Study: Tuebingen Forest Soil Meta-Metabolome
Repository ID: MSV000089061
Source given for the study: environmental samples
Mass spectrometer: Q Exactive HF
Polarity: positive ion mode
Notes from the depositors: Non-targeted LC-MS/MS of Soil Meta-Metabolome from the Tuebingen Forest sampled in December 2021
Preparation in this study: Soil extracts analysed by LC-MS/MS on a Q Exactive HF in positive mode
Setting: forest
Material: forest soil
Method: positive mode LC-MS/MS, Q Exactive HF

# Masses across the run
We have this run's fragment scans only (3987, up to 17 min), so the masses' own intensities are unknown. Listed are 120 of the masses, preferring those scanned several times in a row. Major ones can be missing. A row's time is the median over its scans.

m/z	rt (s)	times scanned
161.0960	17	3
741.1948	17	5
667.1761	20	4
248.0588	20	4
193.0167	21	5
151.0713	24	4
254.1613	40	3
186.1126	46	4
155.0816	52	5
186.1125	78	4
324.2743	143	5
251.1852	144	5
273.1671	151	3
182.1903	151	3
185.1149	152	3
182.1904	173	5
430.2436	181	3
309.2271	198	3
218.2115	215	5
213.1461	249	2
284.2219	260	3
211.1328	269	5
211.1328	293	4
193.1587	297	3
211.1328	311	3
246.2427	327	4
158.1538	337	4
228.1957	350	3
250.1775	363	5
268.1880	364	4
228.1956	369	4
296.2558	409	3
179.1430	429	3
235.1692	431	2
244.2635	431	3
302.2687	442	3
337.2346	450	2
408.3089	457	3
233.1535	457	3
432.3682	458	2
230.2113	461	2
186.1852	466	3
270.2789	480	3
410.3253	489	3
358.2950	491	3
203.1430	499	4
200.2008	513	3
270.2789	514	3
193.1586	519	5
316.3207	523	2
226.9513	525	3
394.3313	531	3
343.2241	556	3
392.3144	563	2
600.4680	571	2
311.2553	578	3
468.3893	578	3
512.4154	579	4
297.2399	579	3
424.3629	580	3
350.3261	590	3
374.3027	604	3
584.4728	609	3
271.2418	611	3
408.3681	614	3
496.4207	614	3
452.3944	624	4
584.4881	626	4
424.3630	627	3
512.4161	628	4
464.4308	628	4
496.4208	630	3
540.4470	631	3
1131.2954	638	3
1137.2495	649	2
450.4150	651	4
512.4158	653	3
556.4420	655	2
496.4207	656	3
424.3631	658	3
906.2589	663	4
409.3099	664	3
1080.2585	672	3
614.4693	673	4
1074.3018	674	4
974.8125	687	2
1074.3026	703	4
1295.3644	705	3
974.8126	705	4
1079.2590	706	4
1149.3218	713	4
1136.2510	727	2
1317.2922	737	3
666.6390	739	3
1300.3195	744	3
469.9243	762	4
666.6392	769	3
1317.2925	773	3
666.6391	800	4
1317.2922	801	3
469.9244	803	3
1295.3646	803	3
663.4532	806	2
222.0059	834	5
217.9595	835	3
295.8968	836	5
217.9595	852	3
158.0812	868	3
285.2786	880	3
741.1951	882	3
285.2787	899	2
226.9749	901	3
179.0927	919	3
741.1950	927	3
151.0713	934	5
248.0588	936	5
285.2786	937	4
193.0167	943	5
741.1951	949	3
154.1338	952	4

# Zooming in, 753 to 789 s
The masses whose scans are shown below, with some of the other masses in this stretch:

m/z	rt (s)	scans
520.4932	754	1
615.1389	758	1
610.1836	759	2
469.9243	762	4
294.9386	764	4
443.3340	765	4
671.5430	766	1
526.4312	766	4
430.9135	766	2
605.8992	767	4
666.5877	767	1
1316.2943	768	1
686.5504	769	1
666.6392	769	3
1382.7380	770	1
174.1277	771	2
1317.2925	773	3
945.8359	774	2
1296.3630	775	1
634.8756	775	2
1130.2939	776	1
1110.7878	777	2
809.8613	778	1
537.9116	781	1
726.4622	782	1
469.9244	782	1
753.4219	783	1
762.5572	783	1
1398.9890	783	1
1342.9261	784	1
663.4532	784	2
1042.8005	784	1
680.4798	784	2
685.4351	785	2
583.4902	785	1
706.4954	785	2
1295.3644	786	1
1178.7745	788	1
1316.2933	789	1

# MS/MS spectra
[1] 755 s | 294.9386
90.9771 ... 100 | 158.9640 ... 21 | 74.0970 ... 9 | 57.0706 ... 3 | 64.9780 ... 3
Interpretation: Likely salt cluster ion.

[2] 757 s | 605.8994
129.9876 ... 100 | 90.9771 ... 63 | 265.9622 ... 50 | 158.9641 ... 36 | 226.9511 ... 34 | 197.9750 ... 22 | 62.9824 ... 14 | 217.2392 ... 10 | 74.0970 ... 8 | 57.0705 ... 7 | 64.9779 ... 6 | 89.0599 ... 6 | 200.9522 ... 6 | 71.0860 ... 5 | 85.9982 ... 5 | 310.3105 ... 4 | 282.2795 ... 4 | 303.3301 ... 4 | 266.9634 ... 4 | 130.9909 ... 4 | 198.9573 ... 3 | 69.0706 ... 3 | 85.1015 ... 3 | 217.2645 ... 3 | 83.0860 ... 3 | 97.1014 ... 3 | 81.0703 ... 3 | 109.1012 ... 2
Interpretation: Likely inorganic or metal-containing ion.

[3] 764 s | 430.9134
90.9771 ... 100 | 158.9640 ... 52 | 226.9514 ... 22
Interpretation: Likely salt cluster ion.

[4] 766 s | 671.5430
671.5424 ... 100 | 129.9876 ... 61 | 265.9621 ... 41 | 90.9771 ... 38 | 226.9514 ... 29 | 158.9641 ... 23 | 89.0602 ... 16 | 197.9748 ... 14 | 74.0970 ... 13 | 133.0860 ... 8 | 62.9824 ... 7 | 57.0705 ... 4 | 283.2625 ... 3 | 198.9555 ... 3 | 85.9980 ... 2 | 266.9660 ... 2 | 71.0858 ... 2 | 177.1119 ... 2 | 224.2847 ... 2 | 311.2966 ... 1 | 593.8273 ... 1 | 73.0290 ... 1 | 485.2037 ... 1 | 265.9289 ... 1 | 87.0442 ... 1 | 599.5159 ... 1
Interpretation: Likely inorganic or metal-containing ion.

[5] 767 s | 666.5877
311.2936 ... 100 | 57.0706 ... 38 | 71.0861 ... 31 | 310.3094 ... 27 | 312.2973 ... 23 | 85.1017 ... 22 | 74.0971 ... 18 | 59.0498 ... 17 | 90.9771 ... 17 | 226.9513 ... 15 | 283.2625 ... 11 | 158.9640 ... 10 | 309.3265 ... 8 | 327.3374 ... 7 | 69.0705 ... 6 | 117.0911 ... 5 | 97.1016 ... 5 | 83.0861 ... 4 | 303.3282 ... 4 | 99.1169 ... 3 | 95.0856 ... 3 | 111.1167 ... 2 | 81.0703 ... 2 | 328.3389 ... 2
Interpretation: By mass alone: 85.1017 C6H13+, 74.0971 C4H12N+, 71.0861 C5H11+, 69.0705 C5H9+.

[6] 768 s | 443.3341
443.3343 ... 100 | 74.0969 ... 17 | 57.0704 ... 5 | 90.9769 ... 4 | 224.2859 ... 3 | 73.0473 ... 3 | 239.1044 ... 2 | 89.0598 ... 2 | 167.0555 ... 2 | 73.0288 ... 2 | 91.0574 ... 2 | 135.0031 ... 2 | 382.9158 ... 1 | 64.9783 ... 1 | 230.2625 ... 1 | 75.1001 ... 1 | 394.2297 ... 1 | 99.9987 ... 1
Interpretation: Composition C23H48NaO6+; not identified further. Another ion of the same compound would help confirm this.

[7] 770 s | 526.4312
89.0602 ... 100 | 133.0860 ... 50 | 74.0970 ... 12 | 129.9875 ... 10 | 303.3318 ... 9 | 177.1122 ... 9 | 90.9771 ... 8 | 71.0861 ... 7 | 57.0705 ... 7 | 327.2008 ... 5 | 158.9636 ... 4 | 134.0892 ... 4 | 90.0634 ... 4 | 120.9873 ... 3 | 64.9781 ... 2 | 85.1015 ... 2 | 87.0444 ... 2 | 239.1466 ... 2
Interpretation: Ion formula probably C27H60NO8+.
Peak assignments:
57.0705 C4H9+
71.0861 C5H11+
Candidates for C27H56O8 [M+NH4]+, with the chance of each:
CCCCCCCCCCCCCOCCOCCOCCOCCOCCOCCOCCO, p=0.24
CC(C)CCCCCCCCCCOCCOCCOCCOCCOCCOCCOCCO, p=0.03
CCCCCCCCCCCC(C)OCCOCCOCCOCCOCCOCCOCCO (in silico), p=0.03
something else, p=0.70

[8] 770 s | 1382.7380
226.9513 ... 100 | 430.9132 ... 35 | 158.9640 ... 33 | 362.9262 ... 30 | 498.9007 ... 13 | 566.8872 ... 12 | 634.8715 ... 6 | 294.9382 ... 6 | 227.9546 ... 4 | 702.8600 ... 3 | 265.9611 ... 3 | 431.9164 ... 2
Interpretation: Likely salt cluster ion.

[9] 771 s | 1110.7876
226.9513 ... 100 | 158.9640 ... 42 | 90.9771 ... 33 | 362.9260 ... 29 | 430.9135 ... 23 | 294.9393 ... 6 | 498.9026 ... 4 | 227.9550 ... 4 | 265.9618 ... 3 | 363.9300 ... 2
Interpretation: Likely salt cluster ion.

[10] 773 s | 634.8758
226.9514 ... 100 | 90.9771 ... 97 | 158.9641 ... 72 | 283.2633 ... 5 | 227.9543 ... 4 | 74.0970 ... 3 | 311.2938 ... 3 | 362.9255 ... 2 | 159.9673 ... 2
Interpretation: Likely salt cluster ion.

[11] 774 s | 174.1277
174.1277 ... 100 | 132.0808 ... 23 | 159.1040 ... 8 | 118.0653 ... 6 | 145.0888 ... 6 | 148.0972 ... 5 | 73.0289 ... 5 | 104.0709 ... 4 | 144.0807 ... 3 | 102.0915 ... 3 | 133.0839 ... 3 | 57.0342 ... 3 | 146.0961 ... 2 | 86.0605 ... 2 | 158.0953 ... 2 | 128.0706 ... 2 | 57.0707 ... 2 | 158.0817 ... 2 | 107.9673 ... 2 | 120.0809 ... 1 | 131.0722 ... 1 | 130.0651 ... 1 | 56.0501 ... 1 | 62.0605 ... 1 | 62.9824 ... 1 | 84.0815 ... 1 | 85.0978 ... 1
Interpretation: Likely formula C12H15N ([M+H]+, ion C12H16N+).
Peak assignments:
56.0501 C3H6N+
57.0707 C4H9+
118.0653 C8H8N+
120.0809 C8H10N+
130.0651 C9H8N+
132.0808 C9H10N+
144.0807 C10H10N+
145.0888 C10H11N+•
146.0961 C10H12N+
159.1040 C11H13N+•
174.1277 C12H16N+ precursor
Candidates for C12H15N [M+H]+, with the chance of each:
2,2,4-Trimethyl-1,2-dihydroquinoline, CC1=CC(C)(C)Nc2ccccc21, p=0.34
2,3,3a,4,5,6-hexahydro-1H-benzo[de]quinoline, c1cc2c3c(c1)NCCC3CCC2, p=0.04
something else, p=0.62

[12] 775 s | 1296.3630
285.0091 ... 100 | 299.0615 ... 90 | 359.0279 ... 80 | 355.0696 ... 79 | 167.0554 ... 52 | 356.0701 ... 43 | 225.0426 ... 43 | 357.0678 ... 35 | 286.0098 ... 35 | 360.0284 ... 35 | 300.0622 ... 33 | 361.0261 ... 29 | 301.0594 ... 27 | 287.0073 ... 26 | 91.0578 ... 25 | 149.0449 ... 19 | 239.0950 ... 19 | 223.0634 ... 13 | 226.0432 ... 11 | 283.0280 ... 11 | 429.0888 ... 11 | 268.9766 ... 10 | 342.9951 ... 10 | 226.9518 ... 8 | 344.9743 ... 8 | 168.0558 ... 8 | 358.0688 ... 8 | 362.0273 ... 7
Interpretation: Likely siloxane background ion.

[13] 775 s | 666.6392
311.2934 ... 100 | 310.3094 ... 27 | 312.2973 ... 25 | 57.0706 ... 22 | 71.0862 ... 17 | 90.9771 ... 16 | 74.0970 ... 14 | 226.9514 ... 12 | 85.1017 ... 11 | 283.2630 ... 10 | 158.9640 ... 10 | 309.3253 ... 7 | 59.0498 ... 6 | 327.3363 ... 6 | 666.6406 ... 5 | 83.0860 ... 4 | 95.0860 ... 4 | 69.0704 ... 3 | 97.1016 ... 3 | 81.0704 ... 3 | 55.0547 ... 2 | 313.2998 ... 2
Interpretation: Likely formula C42H84NO4 ([M]+, ion C42H84NO4+).

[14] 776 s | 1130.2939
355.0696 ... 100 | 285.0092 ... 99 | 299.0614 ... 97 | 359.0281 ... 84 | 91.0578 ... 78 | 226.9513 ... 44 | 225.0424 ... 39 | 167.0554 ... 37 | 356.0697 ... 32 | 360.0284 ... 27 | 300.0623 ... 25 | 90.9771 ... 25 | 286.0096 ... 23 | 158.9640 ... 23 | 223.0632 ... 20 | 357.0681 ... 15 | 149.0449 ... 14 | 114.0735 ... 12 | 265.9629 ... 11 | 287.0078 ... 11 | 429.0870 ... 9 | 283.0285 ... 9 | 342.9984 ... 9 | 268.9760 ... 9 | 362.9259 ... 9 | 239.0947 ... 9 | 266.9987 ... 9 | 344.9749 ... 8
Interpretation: Likely siloxane background ion.

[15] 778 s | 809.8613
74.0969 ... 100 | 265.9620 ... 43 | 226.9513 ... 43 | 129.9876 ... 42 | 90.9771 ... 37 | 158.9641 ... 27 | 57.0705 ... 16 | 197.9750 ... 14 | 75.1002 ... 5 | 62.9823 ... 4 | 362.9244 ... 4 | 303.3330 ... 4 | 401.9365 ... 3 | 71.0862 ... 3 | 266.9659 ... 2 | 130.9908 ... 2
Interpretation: By mass alone: 74.0969 C4H12N+, 57.0705 C4H9+.

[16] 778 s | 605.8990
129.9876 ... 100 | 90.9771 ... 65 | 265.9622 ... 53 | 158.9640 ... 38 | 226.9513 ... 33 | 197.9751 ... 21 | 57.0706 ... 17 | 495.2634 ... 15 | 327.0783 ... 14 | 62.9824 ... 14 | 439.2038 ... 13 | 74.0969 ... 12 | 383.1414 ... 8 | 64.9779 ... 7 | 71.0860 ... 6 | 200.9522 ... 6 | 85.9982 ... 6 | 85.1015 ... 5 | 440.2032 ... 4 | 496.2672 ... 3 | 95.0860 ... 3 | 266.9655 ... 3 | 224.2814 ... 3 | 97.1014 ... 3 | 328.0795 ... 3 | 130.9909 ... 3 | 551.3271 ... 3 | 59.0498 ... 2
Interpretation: Likely inorganic or metal-containing ion. This scan alone may not settle the call.

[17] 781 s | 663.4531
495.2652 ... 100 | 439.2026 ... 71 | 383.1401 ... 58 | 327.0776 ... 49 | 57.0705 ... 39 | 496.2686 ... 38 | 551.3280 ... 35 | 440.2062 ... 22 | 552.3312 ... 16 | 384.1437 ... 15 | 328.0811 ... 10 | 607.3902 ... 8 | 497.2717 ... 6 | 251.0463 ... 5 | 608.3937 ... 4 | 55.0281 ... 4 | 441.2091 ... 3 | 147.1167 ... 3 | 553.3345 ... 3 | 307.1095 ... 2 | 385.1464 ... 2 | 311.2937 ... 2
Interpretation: Composition C42H64O4P+; not identified further.

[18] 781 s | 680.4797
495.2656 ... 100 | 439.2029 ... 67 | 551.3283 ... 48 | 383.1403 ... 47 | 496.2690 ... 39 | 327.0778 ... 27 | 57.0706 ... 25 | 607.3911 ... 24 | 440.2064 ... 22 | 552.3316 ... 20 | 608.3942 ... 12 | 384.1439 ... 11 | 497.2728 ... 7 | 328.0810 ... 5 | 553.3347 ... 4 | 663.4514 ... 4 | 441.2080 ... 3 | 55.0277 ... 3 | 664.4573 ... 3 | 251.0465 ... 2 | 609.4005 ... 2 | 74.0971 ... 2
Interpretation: Composition C42H67NO4P+; not identified further.

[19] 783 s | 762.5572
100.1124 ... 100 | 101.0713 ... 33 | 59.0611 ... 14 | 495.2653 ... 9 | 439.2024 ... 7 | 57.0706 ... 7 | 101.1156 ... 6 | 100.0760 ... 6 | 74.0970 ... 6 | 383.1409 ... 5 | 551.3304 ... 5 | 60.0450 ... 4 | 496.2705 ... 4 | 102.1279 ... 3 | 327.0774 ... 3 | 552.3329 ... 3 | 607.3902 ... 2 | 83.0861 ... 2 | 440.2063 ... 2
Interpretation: By mass alone: 101.0713 C4H9N2O+, 100.1124 C6H14N+, 100.0760 C5H10NO+, 74.0970 C4H12N+.

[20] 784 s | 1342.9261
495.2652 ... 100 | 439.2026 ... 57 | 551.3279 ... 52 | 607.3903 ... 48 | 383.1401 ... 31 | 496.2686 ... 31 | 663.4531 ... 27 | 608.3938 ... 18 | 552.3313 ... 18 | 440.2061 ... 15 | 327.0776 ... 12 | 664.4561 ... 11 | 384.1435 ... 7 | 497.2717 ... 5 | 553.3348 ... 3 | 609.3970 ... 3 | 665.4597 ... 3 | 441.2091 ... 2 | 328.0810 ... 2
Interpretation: Composition C84H130NO8P2+; not identified further. Another ion of the same compound would help confirm this.

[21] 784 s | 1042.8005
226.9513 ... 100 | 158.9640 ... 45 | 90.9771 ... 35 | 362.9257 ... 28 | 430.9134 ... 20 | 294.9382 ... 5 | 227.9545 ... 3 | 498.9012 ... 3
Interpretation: Likely salt cluster ion.

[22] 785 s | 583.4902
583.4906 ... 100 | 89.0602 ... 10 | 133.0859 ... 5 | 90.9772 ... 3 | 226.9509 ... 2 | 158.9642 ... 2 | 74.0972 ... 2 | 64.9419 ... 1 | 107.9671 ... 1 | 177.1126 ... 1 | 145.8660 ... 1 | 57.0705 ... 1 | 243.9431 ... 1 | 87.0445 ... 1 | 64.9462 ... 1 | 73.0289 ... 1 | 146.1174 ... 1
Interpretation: By mass alone: 133.0859 C6H13O3+, 89.0602 C4H9O2+, 87.0445 C4H7O2+, 73.0289 C3H5O2+, 57.0705 C4H9+. Commonly read as 133.0859 (polyethylene glycol unit), 89.0602 (polyethylene glycol unit), though other structures fit.

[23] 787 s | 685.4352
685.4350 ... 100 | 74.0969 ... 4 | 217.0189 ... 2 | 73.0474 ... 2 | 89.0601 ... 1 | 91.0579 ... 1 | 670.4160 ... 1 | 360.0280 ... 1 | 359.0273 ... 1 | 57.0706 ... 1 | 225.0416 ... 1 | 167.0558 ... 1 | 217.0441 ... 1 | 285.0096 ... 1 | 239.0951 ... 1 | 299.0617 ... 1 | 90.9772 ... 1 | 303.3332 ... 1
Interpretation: Composition C42H63NaO4P+; not identified further. Another ion of the same compound would help confirm this.

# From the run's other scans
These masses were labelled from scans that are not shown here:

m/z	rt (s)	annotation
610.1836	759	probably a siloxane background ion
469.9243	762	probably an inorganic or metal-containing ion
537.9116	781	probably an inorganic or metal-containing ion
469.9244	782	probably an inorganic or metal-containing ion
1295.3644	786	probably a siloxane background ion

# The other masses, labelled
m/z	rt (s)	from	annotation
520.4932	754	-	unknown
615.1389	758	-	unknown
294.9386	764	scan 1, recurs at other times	probably a salt cluster ion (perhaps background, or a peak's tail)
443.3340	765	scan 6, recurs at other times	probably C23H48NaO6+ (perhaps background, or a peak's tail)
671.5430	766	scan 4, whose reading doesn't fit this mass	unknown
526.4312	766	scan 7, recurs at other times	tentatively C27H60NO8+ (perhaps background, or a peak's tail)
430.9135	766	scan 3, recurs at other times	probably a salt cluster ion (perhaps background, or a peak's tail)
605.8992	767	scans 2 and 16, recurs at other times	probably an inorganic or metal-containing ion (perhaps background, or a peak's tail)
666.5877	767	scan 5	unknown
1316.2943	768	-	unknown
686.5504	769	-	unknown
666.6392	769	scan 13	probably C42H84NO4 [M]+
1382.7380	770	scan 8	probably a salt cluster ion
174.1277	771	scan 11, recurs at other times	probably C12H15N [M+H]+ (perhaps background, or a peak's tail)
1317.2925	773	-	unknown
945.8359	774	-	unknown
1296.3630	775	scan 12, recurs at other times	probably a siloxane background ion (perhaps background, or a peak's tail)
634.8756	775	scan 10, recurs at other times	probably a salt cluster ion (perhaps background, or a peak's tail)
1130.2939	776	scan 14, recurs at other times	probably a siloxane background ion (perhaps background, or a peak's tail)
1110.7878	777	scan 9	probably a salt cluster ion
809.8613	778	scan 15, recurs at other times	unknown (perhaps background, or a peak's tail)
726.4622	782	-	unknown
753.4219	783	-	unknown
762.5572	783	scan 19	unknown
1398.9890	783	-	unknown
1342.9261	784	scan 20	probably C84H130NO8P2+
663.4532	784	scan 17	probably C42H64O4P+
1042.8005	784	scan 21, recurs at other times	probably a salt cluster ion (perhaps background, or a peak's tail)
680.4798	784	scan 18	probably C42H67NO4P+
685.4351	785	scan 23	probably C42H63NaO4P+
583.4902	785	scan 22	unknown
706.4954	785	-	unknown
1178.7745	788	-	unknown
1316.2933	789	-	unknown